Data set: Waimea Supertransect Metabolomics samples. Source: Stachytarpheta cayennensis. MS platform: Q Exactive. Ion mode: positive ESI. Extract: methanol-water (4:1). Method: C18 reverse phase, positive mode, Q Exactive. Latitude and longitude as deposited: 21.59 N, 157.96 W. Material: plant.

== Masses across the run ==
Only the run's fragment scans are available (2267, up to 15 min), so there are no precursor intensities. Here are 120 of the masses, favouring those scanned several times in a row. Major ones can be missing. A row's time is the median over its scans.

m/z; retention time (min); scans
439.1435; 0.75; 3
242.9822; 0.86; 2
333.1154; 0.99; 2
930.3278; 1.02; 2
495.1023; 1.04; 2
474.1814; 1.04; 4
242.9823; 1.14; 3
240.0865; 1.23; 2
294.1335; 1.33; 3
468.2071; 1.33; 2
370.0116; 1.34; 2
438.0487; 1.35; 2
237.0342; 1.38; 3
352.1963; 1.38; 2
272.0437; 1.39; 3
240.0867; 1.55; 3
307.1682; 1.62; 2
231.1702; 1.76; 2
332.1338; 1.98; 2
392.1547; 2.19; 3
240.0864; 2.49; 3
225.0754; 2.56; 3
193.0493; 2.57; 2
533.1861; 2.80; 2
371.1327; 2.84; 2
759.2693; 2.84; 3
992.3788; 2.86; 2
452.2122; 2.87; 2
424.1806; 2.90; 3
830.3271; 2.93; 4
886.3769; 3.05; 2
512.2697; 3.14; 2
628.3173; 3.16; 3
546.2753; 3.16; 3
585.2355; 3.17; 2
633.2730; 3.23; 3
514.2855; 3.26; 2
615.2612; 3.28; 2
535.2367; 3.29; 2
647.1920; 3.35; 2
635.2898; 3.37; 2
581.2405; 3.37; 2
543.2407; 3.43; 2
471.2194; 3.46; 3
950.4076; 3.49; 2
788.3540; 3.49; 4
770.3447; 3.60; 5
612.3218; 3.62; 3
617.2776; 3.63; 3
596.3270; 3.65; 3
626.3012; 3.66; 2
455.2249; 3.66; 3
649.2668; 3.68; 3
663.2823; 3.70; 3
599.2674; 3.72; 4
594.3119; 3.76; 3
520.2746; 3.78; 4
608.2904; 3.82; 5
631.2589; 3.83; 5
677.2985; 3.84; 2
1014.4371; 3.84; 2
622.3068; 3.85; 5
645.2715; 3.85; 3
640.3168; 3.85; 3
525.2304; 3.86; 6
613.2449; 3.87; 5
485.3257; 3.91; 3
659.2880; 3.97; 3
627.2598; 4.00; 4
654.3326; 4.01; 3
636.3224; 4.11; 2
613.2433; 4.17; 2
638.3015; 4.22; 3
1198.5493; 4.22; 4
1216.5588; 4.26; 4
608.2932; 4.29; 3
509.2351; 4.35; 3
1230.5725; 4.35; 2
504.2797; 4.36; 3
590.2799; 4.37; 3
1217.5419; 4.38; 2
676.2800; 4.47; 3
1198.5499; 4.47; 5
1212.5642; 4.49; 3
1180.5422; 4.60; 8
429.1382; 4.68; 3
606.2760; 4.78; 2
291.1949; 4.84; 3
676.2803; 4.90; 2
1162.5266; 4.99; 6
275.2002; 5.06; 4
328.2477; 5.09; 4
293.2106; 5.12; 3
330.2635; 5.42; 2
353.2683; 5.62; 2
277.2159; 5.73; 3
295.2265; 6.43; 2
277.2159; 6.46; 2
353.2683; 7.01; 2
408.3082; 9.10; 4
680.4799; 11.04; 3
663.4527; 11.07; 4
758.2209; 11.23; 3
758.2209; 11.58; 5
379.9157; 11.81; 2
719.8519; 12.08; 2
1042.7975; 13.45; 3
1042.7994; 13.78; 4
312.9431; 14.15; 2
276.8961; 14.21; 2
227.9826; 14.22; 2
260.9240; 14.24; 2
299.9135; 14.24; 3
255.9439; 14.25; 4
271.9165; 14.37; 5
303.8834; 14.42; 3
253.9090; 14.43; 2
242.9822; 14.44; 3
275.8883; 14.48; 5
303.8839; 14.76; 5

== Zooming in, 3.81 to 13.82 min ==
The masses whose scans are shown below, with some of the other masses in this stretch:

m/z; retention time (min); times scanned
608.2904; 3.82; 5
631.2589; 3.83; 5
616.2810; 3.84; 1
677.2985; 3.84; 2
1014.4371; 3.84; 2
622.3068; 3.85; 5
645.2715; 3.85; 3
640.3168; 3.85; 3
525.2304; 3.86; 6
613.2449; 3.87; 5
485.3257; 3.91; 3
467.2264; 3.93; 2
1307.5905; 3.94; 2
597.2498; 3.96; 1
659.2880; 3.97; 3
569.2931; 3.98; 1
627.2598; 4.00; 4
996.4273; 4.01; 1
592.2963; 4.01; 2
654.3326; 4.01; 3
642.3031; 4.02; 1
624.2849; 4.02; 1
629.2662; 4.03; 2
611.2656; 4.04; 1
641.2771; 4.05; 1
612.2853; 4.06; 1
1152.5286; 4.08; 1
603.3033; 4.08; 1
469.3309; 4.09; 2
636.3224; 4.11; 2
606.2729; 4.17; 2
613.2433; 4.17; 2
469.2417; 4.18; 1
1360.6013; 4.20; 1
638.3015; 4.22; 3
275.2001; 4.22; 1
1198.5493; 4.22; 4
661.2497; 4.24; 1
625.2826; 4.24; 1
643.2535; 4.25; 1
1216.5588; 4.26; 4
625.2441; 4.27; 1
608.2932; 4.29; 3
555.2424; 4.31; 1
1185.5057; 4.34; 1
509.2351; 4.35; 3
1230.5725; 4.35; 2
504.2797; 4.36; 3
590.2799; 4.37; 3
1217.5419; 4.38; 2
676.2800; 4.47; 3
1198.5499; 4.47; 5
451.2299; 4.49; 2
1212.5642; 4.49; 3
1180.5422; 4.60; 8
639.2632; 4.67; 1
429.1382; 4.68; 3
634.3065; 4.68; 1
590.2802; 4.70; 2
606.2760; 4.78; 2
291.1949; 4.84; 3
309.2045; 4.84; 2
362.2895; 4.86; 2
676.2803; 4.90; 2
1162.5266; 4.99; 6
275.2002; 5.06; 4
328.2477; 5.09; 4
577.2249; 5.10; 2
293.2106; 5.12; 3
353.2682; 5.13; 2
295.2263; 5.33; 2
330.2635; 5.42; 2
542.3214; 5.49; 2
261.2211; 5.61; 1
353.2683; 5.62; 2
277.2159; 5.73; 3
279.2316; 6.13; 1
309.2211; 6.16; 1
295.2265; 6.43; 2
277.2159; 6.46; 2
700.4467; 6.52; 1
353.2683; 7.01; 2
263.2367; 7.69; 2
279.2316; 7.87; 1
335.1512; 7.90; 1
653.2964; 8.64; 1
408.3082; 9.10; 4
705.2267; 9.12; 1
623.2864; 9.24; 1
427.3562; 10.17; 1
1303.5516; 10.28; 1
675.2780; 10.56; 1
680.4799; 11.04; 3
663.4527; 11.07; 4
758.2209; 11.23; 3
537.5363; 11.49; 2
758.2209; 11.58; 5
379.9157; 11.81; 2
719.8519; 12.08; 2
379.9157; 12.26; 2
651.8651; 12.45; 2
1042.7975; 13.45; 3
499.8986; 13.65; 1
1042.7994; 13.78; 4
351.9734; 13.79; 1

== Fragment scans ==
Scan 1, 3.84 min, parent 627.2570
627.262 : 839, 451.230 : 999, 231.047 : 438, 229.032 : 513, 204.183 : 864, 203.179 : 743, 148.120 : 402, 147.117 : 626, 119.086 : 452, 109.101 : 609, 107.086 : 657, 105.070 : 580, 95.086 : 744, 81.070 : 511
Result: Low-mass fragments fit 147.117 C11H15+, 119.086 C9H11+, 109.101 C8H13+, 107.086 C8H11+, 105.070 C8H9+, 95.086 C7H11+, 81.070 C6H9+. No formula scored well. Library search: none.

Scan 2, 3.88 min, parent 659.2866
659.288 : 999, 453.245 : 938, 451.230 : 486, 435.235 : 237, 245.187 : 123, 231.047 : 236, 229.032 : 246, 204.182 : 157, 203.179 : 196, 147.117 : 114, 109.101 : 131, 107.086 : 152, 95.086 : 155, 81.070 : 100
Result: Ion formula probably C29H48NaO15+. Another ion of the same compound would help confirm this. (p = 0.69).
Assigned peaks: 81.070 = C6H9+ | 95.086 = C7H11+ | 107.086 = C8H11+ | 109.101 = C8H13+ | 147.117 = C11H15+ | 203.179 = C15H23+ | 229.032 = C7H10NaO7+ | 231.047 = C7H12NaO7+ | 245.187 = C15H26NaO+ | 435.235 = C22H36NaO7+ | 451.230 = C22H36NaO8+ | 453.245 = C22H38NaO8+ | 659.288 = C29H48NaO15+ (precursor)

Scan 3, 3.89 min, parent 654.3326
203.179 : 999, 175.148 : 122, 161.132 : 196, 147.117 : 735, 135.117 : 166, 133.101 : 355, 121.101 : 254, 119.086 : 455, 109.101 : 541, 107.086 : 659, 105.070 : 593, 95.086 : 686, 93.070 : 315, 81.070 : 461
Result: Ion C29H52NO15+, likely [M+NH4]+ of C29H48O15; structure open. (p = 0.78).
Assigned peaks: 81.070 = C6H9+ | 93.070 = C7H9+ | 95.086 = C7H11+ | 105.070 = C8H9+ | 107.086 = C8H11+ | 109.101 = C8H13+ | 119.086 = C9H11+ | 121.101 = C9H13+ | 133.101 = C10H13+ | 135.117 = C10H15+ | 147.117 = C11H15+ | 161.132 = C12H17+ | 175.148 = C13H19+ | 203.179 = C15H23+

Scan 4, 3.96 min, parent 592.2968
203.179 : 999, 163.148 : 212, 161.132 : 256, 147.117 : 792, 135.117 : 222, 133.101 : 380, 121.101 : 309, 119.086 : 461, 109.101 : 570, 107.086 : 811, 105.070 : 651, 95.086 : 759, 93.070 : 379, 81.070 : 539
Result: Ion C27H46NO13+, likely [M+NH4]+ of C27H42O13; structure open. (p = 0.98).
Assigned peaks: 81.070 = C6H9+ | 93.070 = C7H9+ | 95.086 = C7H11+ | 105.070 = C8H9+ | 107.086 = C8H11+ | 109.101 = C8H13+ | 119.086 = C9H11+ | 121.101 = C9H13+ | 133.101 = C10H13+ | 135.117 = C10H15+ | 147.117 = C11H15+ | 161.132 = C12H17+ | 163.148 = C12H19+ | 203.179 = C15H23+

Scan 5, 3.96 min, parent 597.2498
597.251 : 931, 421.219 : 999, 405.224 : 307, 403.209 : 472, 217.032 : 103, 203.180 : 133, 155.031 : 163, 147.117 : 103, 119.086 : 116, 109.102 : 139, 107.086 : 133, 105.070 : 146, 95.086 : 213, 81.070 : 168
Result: Elutes with scan 4, and the two masses fit one molecule, C27H42O13, as [M+NH4]+ there and [M+Na]+ here. So this ion is probably C27H42NaO13+.
Assigned peaks: 81.070 = C6H9+ | 95.086 = C7H11+ | 105.070 = C8H9+ | 107.086 = C8H11+ | 109.102 = C8H13+ | 119.086 = C9H11+ | 147.117 = C11H15+ | 155.031 = C5H8NaO4+ | 203.180 = C15H23+ | 217.032 = C6H10NaO7+ | 403.209 = C21H32NaO6+ | 405.224 = C21H34NaO6+ | 421.219 = C21H34NaO7+ | 597.251 = C27H42NaO13+ (precursor)

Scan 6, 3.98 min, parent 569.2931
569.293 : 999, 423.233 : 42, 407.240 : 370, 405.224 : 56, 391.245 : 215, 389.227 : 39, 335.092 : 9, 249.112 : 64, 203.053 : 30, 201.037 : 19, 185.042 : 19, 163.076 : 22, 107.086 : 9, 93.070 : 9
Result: Ion C27H46NaO11+, likely [M+Na]+ of C27H46O11; structure open. (p = 0.89).
Assigned peaks: 163.076 = C10H11O2+ | 185.042 = C6H10NaO5+ | 201.037 = C6H10NaO6+ | 203.053 = C6H12NaO6+ | 249.112 = C14H17O4+ | 407.240 = C21H36NaO6+ | 569.293 = C27H46NaO11+ (precursor)

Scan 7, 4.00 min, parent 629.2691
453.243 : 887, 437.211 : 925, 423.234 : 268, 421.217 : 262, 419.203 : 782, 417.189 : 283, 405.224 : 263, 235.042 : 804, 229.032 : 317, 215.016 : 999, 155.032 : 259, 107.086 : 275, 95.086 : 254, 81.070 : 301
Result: Low-mass fragments fit 107.086 C8H11+, 95.086 C7H11+, 81.070 C6H9+. No formula scored well. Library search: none.

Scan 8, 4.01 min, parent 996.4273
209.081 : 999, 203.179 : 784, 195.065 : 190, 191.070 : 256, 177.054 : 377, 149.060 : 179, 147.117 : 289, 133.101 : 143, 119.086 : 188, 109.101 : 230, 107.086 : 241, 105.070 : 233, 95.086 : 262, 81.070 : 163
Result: Low-mass fragments fit 147.117 C11H15+, 133.101 C10H13+, 119.086 C9H11+, 109.101 C8H13+, 107.086 C8H11+, 105.070 C8H9+, 95.086 C7H11+, 81.070 C6H9+. No formula scored well. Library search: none.

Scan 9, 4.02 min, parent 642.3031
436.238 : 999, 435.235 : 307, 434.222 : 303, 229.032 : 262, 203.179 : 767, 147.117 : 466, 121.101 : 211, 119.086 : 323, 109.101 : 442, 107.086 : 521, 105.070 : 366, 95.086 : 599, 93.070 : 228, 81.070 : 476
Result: Low-mass fragments fit 147.117 C11H15+, 121.101 C9H13+, 119.086 C9H11+, 109.101 C8H13+, 107.086 C8H11+, 105.070 C8H9+, 95.086 C7H11+, 93.070 C7H9+, 81.070 C6H9+. No formula scored well. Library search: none.

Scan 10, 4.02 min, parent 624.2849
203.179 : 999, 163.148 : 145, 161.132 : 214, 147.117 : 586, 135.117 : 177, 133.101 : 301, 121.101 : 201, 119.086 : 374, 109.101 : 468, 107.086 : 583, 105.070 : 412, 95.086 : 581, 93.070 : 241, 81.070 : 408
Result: Ion C27H46NO15+, likely [M+NH4]+ of C27H42O15; structure open. (p = 0.78).
Assigned peaks: 81.070 = C6H9+ | 93.070 = C7H9+ | 95.086 = C7H11+ | 105.070 = C8H9+ | 107.086 = C8H11+ | 109.101 = C8H13+ | 119.086 = C9H11+ | 121.101 = C9H13+ | 133.101 = C10H13+ | 135.117 = C10H15+ | 147.117 = C11H15+ | 161.132 = C12H17+ | 163.148 = C12H19+ | 203.179 = C15H23+

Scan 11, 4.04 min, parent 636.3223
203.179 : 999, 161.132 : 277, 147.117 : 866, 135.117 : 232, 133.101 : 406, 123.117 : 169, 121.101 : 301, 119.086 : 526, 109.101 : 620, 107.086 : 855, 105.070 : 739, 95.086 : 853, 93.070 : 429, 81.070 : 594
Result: Ion C29H50NO14+, likely [M+NH4]+ of C29H46O14; structure open. (p = 0.78).
Assigned peaks: 81.070 = C6H9+ | 93.070 = C7H9+ | 95.086 = C7H11+ | 105.070 = C8H9+ | 107.086 = C8H11+ | 109.101 = C8H13+ | 119.086 = C9H11+ | 121.101 = C9H13+ | 123.117 = C9H15+ | 133.101 = C10H13+ | 135.117 = C10H15+ | 147.117 = C11H15+ | 161.132 = C12H17+ | 203.179 = C15H23+

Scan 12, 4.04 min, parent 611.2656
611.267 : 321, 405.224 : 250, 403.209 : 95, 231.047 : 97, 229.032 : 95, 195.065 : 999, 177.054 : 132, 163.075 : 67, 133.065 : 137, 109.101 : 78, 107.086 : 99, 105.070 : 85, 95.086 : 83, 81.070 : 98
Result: Low-mass fragments fit 109.101 C8H13+, 107.086 C8H11+, 105.070 C8H9+, 95.086 C7H11+. No formula scored well. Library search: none.

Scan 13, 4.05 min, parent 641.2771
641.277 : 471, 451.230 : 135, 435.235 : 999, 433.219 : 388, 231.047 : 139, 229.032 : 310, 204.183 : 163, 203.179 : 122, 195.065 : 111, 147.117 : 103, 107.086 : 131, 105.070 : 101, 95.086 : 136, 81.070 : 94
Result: Comes out with scan 11, and together they fit one molecule, C29H46O14, as [M+NH4]+ there and [M+Na]+ here. The ion is then C29H46NaO14+.
Assigned peaks: 81.070 = C6H9+ | 95.086 = C7H11+ | 105.070 = C8H9+ | 107.086 = C8H11+ | 147.117 = C11H15+ | 195.065 = C10H11O4+ | 203.179 = C15H23+ | 229.032 = C7H10NaO7+ | 231.047 = C7H12NaO7+ | 433.219 = C22H34NaO7+ | 435.235 = C22H36NaO7+ | 451.230 = C22H36NaO8+ | 641.277 = C29H46NaO14+ (precursor)

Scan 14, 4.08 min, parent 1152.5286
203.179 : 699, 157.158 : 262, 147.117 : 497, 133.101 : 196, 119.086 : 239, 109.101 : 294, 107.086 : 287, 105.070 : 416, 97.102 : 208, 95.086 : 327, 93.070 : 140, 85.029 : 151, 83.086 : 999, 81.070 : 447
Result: Low-mass fragments fit 147.117 C11H15+, 133.101 C10H13+, 119.086 C9H11+, 109.101 C8H13+, 107.086 C8H11+, 105.070 C8H9+, 97.102 C7H13+, 95.086 C7H11+, 93.070 C7H9+, 85.029 C4H5O2+, 83.086 C6H11+, 81.070 C6H9+. No formula scored well. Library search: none.

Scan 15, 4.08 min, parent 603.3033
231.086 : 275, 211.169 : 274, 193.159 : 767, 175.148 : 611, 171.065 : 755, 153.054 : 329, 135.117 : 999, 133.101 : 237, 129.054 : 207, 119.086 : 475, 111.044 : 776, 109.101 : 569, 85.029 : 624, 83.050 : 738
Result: Low-mass fragments fit 153.054 C8H9O3+, 135.117 C10H15+, 133.101 C10H13+, 129.054 C6H9O3+, 119.086 C9H11+, 111.044 C6H7O2+, 109.101 C8H13+, 85.029 C4H5O2+, 83.050 C5H7O+. No formula scored well. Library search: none.

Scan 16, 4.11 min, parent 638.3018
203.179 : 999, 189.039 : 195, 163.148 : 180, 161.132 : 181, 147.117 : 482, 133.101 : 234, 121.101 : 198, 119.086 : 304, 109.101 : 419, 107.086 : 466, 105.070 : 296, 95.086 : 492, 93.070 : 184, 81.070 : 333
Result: Ion C28H48NO15+, likely [M+NH4]+ of C28H44O15; structure open. (p = 0.73).
Assigned peaks: 81.070 = C6H9+ | 93.070 = C7H9+ | 95.086 = C7H11+ | 105.070 = C8H9+ | 107.086 = C8H11+ | 109.101 = C8H13+ | 119.086 = C9H11+ | 121.101 = C9H13+ | 133.101 = C10H13+ | 147.117 = C11H15+ | 161.132 = C12H17+ | 163.148 = C12H19+ | 189.039 = C7H9O6+ | 203.179 = C15H23+

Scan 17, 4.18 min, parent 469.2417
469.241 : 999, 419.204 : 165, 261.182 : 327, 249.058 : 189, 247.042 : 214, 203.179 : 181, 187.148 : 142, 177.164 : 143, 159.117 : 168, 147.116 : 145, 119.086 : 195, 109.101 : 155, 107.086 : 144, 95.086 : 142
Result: Low-mass fragments fit 159.117 C12H15+, 119.086 C9H11+, 109.101 C8H13+, 107.086 C8H11+, 95.086 C7H11+. Candidate ion formulas, none certain: C22H38NaO9+ 0.15. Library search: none.

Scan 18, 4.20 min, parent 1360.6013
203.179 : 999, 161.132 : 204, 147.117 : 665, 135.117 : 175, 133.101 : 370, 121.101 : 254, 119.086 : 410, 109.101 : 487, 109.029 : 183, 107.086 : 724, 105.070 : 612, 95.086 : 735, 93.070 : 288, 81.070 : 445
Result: Low-mass fragments fit 161.132 C12H17+, 147.117 C11H15+, 135.117 C10H15+, 133.101 C10H13+, 121.101 C9H13+, 119.086 C9H11+, 109.101 C8H13+, 109.029 C6H5O2+, 107.086 C8H11+, 105.070 C8H9+, 95.086 C7H11+, 93.070 C7H9+, 81.070 C6H9+. No formula scored well. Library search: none.

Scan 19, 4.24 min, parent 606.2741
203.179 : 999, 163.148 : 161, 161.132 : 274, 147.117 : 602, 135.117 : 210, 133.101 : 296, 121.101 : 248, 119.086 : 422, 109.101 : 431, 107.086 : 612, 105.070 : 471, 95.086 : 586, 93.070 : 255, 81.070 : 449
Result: Ion C27H44NO14+, likely [M+NH4]+ of C27H40O14; structure open. (p = 0.89).
Assigned peaks: 81.070 = C6H9+ | 93.070 = C7H9+ | 95.086 = C7H11+ | 105.070 = C8H9+ | 107.086 = C8H11+ | 109.101 = C8H13+ | 119.086 = C9H11+ | 121.101 = C9H13+ | 133.101 = C10H13+ | 135.117 = C10H15+ | 147.117 = C11H15+ | 161.132 = C12H17+ | 163.148 = C12H19+ | 203.179 = C15H23+

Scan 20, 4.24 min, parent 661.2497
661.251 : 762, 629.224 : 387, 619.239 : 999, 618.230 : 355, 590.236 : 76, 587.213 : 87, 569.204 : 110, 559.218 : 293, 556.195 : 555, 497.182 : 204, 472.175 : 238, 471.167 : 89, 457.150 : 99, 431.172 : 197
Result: Neutral losses: CH4O to 629.224. Candidate ion formulas, none certain: C34H37N4O10+ 0.10. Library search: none.

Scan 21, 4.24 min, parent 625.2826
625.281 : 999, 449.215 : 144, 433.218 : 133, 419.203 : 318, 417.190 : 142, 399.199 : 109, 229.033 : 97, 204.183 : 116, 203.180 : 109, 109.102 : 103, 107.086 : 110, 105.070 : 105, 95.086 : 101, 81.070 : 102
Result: Low-mass fragments fit 109.102 C8H13+, 107.086 C8H11+, 105.070 C8H9+, 95.086 C7H11+, 81.070 C6H9+. No formula scored well. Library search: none.

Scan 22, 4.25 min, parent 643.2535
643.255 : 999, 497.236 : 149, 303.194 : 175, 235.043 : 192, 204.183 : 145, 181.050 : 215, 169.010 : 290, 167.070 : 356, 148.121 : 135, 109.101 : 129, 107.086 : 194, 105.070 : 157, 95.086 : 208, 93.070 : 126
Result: Low-mass fragments fit 109.101 C8H13+, 107.086 C8H11+, 105.070 C8H9+, 95.086 C7H11+, 93.070 C7H9+. No formula scored well. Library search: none.

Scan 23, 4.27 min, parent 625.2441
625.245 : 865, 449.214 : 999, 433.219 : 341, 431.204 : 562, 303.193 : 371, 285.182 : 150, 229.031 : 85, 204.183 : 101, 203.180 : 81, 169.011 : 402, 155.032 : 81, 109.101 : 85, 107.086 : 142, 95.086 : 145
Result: Neutral losses: C6H8O6 to 449.214. Low-mass fragments fit 109.101 C8H13+, 107.086 C8H11+, 95.086 C7H11+. No formula scored well. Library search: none.

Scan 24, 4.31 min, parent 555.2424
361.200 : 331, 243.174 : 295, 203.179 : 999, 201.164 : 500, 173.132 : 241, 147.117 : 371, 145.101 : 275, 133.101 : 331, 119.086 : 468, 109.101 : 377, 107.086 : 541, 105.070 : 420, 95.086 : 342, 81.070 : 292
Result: Candidate ion formulas, none certain: C27H39O12+ 0.66. Top candidate: [M+H]+ of C27H38O12. If C27H39O12+: assigned ions: 243.174 C17H23O+, 203.179 C15H23+, 201.164 C15H21+, 173.132 C13H17+, 147.117 C11H15+, 145.101 C11H13+, 133.101 C10H13+, 119.086 C9H11+, 109.101 C8H13+, 107.086 C8H11+, 105.070 C8H9+, 95.086 C7H11+, 81.070 C6H9+. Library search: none.

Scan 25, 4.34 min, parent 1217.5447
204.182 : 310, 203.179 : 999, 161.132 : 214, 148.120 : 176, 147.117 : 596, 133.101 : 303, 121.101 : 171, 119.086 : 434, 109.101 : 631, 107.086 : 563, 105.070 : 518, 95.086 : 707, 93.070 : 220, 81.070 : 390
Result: Low-mass fragments fit 161.132 C12H17+, 147.117 C11H15+, 133.101 C10H13+, 121.101 C9H13+, 119.086 C9H11+, 109.101 C8H13+, 107.086 C8H11+, 105.070 C8H9+, 95.086 C7H11+, 93.070 C7H9+, 81.070 C6H9+. No formula scored well. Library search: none.

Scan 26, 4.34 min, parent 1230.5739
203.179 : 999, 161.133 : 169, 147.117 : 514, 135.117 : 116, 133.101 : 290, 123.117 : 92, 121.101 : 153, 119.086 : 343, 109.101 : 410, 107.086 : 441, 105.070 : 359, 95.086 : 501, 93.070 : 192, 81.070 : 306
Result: Low-mass fragments fit 161.133 C12H17+, 147.117 C11H15+, 135.117 C10H15+, 133.101 C10H13+, 123.117 C9H15+, 121.101 C9H13+, 119.086 C9H11+, 109.101 C8H13+, 107.086 C8H11+, 105.070 C8H9+, 95.086 C7H11+, 93.070 C7H9+, 81.070 C6H9+. No formula scored well. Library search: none.

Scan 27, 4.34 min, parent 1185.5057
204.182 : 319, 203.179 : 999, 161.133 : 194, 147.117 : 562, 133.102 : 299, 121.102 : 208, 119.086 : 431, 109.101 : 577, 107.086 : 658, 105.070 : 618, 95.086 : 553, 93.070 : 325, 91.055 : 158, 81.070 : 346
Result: Low-mass fragments fit 161.133 C12H17+, 147.117 C11H15+, 133.102 C10H13+, 121.102 C9H13+, 119.086 C9H11+, 109.101 C8H13+, 107.086 C8H11+, 105.070 C8H9+, 95.086 C7H11+, 93.070 C7H9+, 81.070 C6H9+. No formula scored well. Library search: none.

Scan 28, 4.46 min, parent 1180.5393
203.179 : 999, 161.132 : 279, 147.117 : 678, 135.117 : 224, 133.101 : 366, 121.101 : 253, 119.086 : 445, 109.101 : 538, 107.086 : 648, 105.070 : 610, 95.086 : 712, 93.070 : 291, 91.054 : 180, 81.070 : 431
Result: Low-mass fragments fit 161.132 C12H17+, 147.117 C11H15+, 135.117 C10H15+, 133.101 C10H13+, 121.101 C9H13+, 119.086 C9H11+, 109.101 C8H13+, 107.086 C8H11+, 105.070 C8H9+, 95.086 C7H11+, 93.070 C7H9+, 91.054 C7H7+. No formula scored well. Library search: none.

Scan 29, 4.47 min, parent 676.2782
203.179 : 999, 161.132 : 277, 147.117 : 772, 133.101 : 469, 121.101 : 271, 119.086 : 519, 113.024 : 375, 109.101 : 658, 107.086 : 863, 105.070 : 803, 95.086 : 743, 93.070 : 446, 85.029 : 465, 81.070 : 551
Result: Ion C30H46NO16+, likely [M+NH4]+ of C30H42O16; structure open. (p = 0.83).
Assigned peaks: 81.070 = C6H9+ | 85.029 = C4H5O2+ | 93.070 = C7H9+ | 95.086 = C7H11+ | 105.070 = C8H9+ | 107.086 = C8H11+ | 109.101 = C8H13+ | 113.024 = C5H5O3+ | 119.086 = C9H11+ | 121.101 = C9H13+ | 133.101 = C10H13+ | 147.117 = C11H15+ | 161.132 = C12H17+ | 203.179 = C15H23+

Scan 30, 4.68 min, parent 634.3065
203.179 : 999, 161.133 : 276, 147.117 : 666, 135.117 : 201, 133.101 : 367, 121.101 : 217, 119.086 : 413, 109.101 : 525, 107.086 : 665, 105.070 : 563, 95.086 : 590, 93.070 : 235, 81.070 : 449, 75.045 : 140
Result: Ion formula probably C29H48NO14+. (p = 0.80).
Assigned peaks: 75.045 = C3H7O2+ | 81.070 = C6H9+ | 93.070 = C7H9+ | 95.086 = C7H11+ | 105.070 = C8H9+ | 107.086 = C8H11+ | 109.101 = C8H13+ | 119.086 = C9H11+ | 121.101 = C9H13+ | 133.101 = C10H13+ | 135.117 = C10H15+ | 147.117 = C11H15+ | 161.133 = C12H17+ | 203.179 = C15H23+

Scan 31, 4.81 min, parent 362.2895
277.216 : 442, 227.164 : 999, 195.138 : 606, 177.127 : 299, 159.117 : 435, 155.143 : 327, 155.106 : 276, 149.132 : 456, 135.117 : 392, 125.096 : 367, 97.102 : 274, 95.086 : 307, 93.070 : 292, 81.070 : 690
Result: The ion is C19H40NO5+. (p = 0.99).
Assigned peaks: 81.070 = C6H9+ | 93.070 = C7H9+ | 95.086 = C7H11+ | 97.102 = C7H13+ | 125.096 = C8H13O+ | 135.117 = C10H15+ | 149.132 = C11H17+ | 155.106 = C9H15O2+ | 155.143 = C10H19O+ | 159.117 = C12H15+ | 177.127 = C12H17O+ | 195.138 = C12H19O2+ | 277.216 = C18H29O2+

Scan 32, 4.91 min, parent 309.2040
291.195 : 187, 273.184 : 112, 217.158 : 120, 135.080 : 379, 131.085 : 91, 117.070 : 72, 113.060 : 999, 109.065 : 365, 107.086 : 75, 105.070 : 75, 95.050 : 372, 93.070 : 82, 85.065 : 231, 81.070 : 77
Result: Neutral losses: H2O to 291.195, 2 H2O to 273.184. Low-mass fragments fit 135.080 C9H11O+, 131.085 C10H11+, 113.060 C6H9O2+, 109.065 C7H9O+, 107.086 C8H11+, 105.070 C8H9+, 95.050 C6H7O+, 93.070 C7H9+, 85.065 C5H9O+, 81.070 C6H9+. No formula scored well. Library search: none.

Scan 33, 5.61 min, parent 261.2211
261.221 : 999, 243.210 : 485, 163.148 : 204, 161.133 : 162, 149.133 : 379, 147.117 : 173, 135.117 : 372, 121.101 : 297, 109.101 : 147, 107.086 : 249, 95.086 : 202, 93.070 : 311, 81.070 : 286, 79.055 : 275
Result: A weak lead: FA 18:3, C18H30O2, [M+H-H2O]+. (p = 0.53).
Assigned peaks: 79.055 = C6H7+ | 81.070 = C6H9+ | 93.070 = C7H9+ | 95.086 = C7H11+ | 107.086 = C8H11+ | 109.101 = C8H13+ | 121.101 = C9H13+ | 135.117 = C10H15+ | 147.117 = C11H15+ | 149.133 = C11H17+ | 161.133 = C12H17+ | 163.148 = C12H19+ | 243.210 = C18H27+ | 261.221 = C18H29O+ (precursor)

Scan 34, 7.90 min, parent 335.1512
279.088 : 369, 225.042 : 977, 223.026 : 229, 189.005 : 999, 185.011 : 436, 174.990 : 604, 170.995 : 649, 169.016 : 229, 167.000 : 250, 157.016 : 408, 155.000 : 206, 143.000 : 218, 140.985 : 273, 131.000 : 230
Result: Likely nickel adduct ion: NiC16H27N3O+. (p = 0.84)

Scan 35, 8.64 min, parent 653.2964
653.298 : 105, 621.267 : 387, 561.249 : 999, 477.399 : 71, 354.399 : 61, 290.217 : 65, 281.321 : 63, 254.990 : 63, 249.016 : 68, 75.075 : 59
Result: Ion formula probably C37H41N4O7+. (p = 0.66). Likely class: Tetrapyrroles and derivatives.
Assigned peaks: 561.249 = C34H33N4O4+ | 653.298 = C37H41N4O7+ (precursor)

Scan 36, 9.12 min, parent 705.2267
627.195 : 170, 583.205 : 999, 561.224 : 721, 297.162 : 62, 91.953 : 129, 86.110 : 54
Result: Candidate ion formulas, none certain: C35H40F2O11P+ 0.81. Top candidate: [M+H]+ of C35H39F2O11P. If C35H40F2O11P+: peaks explained: 627.195 C33H34F2O8P+, 583.205 C32H34F2O6P+, 561.224 C29H38O9P+. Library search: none.

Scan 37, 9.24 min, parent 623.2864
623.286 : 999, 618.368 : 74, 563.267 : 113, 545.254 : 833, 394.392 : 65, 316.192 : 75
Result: Ion C36H39N4O6+, likely [M+H]+ of C36H38N4O6; structure open. (p = 0.88). Likely class: Tetrapyrroles and derivatives. A better scan would help confirm this.
Possible structures for C36H38N4O6 [M+H]+ (probability): C=Cc1c(C)c2cc3nc(cc4nc(cc5[nH]c(cc1[nH]2)c(C)c5CCC(=O)O)C(CCC(=O)O)=C4C)C(C)=C3C(C)OC(C)=O (0.12) | C=Cc1c(C)c2cc3nc(cc4nc(cc5[nH]c(cc1[nH]2)c(C)c5C(C)OC(C)=O)C(C)=C4CCC(=O)O)C(CCC(=O)O)=C3C (0.10) | C=Cc1c(C)c2cc3nc(c(CC(=O)OC)c4nc(cc5[nH]c(cc1[nH]2)c(C)c5CC)C(C)=C4C(=O)OC)C(CCC(=O)O)=C3C (0.08) | something else (0.70)
Assigned peaks: 316.192 = C19H26NO3+ | 545.254 = C34H33N4O3+ | 623.286 = C36H39N4O6+ (precursor)

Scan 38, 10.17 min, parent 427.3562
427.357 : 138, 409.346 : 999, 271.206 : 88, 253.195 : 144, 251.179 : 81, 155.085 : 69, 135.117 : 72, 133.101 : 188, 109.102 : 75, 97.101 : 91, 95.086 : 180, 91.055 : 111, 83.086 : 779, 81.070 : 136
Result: Ion C29H47O2+, likely [M+H]+ of C29H46O2; structure open. (p = 0.91).
Possible structures for C29H46O2 [M+H]+ (probability): 7-Oxostigmasterol, CCC(C=CC(C)C1CCC2C3C(=O)C=C4CC(O)CCC4(C)C3CCC12C)C(C)C (0.16) | 6-Hydroxystigmasta-4,22-dien-3-one, CCC(C=CC(C)C1CCC2C3CC(O)C4=CC(=O)CCC4(C)C3CCC12C)C(C)C (0.13) | CCC(C=CC(C)C1CCC2C3CC(=O)C4CC5OC5CC4(C)C3CCC12C)C(C)C (0.10) | something else (0.61)
Assigned peaks: 81.070 = C6H9+ | 83.086 = C6H11+ | 91.055 = C7H7+ | 95.086 = C7H11+ | 97.101 = C7H13+ | 109.102 = C8H13+ | 133.101 = C10H13+ | 135.117 = C10H15+ | 155.085 = C12H11+ | 253.195 = C19H25+ | 271.206 = C19H27O+ | 427.357 = C29H47O2+ (precursor)

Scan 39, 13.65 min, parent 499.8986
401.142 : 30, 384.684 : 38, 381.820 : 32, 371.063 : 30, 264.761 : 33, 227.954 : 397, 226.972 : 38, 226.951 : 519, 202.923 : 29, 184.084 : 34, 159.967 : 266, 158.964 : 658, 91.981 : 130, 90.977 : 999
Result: Likely inorganic or metal-containing ion. (p = 0.80)

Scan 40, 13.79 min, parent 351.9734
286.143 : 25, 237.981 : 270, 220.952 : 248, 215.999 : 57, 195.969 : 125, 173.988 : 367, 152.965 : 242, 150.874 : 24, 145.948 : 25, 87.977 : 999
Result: Likely inorganic or metal-containing ion. (p = 0.80)

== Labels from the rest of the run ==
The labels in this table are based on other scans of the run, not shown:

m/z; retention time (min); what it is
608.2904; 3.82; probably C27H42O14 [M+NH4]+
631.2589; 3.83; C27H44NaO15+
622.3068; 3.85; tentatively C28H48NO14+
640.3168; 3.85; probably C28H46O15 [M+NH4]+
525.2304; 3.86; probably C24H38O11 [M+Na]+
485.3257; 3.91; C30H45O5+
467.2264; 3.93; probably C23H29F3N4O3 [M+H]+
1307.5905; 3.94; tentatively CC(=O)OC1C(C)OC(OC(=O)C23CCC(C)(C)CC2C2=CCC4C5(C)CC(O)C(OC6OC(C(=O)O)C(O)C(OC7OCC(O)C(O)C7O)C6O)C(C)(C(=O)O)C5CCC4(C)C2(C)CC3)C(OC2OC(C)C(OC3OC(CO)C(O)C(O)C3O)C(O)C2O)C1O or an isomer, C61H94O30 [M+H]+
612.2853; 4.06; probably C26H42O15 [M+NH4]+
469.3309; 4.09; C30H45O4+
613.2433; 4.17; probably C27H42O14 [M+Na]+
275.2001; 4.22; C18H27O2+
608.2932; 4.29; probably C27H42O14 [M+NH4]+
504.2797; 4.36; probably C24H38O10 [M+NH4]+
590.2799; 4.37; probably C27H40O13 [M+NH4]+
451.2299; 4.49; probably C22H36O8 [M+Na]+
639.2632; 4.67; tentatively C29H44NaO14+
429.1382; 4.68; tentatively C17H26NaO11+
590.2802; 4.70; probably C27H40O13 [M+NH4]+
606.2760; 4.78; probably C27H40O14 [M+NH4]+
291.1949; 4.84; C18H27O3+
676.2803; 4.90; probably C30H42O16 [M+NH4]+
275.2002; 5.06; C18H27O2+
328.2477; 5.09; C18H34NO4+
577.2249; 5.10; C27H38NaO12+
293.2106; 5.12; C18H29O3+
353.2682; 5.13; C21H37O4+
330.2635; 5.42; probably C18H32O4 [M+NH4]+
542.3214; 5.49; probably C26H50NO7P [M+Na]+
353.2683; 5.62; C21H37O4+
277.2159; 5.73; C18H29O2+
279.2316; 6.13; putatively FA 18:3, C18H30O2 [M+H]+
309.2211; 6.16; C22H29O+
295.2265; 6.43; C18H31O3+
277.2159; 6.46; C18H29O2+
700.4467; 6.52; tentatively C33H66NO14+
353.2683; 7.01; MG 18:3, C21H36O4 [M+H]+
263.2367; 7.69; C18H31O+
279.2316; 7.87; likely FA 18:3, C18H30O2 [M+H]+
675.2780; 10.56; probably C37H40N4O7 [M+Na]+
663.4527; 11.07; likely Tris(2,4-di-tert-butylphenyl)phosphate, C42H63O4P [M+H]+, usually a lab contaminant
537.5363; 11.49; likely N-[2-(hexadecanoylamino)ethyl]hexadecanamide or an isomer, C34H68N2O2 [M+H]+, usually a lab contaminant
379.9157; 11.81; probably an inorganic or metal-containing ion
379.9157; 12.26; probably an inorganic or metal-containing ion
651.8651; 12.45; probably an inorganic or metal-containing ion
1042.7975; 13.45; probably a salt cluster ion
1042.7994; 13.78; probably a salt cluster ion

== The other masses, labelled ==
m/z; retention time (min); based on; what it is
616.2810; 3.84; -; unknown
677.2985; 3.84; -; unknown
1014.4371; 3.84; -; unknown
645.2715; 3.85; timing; probably [M+Na]+ of the molecule that gives 640.3168 (C28H46O15)
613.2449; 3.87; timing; probably [M+Na]+ of the molecule that gives 608.2904 (C27H42O14)
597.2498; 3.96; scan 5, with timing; probably [M+Na]+ of the molecule that gives 592.2963 (C27H42O13)
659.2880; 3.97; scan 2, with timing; probably [M+Na]+ of the molecule that gives 654.3326 (C29H48O15)
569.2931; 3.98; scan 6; probably C27H46O11 [M+Na]+
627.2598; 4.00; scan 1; unknown
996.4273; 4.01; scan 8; unknown
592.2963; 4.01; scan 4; probably C27H42O13 [M+NH4]+
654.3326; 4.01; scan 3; probably C29H48O15 [M+NH4]+
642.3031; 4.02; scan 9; unknown
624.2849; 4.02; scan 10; probably C27H42O15 [M+NH4]+
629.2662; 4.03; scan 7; unknown
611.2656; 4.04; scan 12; unknown
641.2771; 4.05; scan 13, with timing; probably [M+Na]+ of the molecule that gives 636.3224 (C29H46O14)
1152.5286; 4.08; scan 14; unknown
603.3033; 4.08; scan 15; unknown
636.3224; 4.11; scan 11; probably C29H46O14 [M+NH4]+
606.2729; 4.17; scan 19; probably C27H40O14 [M+NH4]+
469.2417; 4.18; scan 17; unknown
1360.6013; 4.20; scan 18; unknown
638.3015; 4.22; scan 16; probably C28H44O15 [M+NH4]+
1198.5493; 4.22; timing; probably [2M+NH4]+ of the molecule that gives 608.2932 (C27H42O14)
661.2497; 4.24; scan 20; unknown
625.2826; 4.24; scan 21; unknown
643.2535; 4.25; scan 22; unknown
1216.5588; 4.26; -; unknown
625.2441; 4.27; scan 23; unknown
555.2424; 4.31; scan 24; unknown
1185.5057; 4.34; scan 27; unknown
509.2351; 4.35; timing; probably [M+Na]+ of the molecule that gives 504.2797 (C24H38O10)
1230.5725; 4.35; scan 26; unknown
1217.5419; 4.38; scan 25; unknown
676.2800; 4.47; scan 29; probably C30H42O16 [M+NH4]+
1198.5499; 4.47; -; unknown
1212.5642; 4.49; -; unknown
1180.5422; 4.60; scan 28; unknown
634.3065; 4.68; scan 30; tentatively C29H48NO14+
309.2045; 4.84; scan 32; unknown
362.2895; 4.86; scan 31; C19H40NO5+
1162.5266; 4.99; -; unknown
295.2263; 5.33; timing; probably [M+H-H2O]+ of the molecule that gives 330.2635 (C18H32O4)
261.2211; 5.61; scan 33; tentatively FA 18:3, C18H30O2 [M+H-H2O]+
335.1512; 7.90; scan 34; probably a nickel adduct ion
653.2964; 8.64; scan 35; tentatively C37H41N4O7+
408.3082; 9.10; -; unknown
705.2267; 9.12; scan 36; unknown
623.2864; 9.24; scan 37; probably C36H38N4O6 [M+H]+
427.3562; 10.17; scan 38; probably C29H46O2 [M+H]+
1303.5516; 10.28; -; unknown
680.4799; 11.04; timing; probably [M+NH4]+ of the molecule that gives 663.4527 (likely Tris(2,4-di-tert-butylphenyl)phosphate), usually a lab contaminant
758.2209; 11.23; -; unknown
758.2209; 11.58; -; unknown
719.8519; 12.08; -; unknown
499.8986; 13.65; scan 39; probably an inorganic or metal-containing ion
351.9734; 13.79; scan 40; probably an inorganic or metal-containing ion

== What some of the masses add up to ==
- At 3.82 min, 2 masses probably come from one molecule, C27H42O14: 608.2904 [M+NH4]+ and 613.2449 [M+Na]+.
- At 3.85 min, 2 masses probably come from one molecule, C28H46O15: 640.3168 [M+NH4]+ and 645.2715 [M+Na]+.
- At 4.01 min, 2 masses probably come from one molecule, C27H42O13: 592.2963 [M+NH4]+ and 597.2498 [M+Na]+.
- At 4.01 min, 2 masses probably come from one molecule, C29H48O15: 654.3326 [M+NH4]+ and 659.2880 [M+Na]+.
- At 4.11 min, 2 masses probably come from one molecule, C29H46O14: 636.3224 [M+NH4]+ and 641.2771 [M+Na]+.
- At 4.29 min, 2 masses probably come from one molecule, C27H42O14: 608.2932 [M+NH4]+ and 1198.5493 [2M+NH4]+.
- At 4.36 min, 2 masses probably come from one molecule, C24H38O10: 504.2797 [M+NH4]+ and 509.2351 [M+Na]+.
- At 5.42 min, 2 masses probably come from one molecule, C18H32O4: 330.2635 [M+NH4]+ and 295.2263 [M+H-H2O]+.
- At 11.07 min, 2 masses probably come from one molecule, likely Tris(2,4-di-tert-butylphenyl)phosphate (C42H63O4P), usually a lab contaminant: 663.4527 [M+H]+ and 680.4799 [M+NH4]+.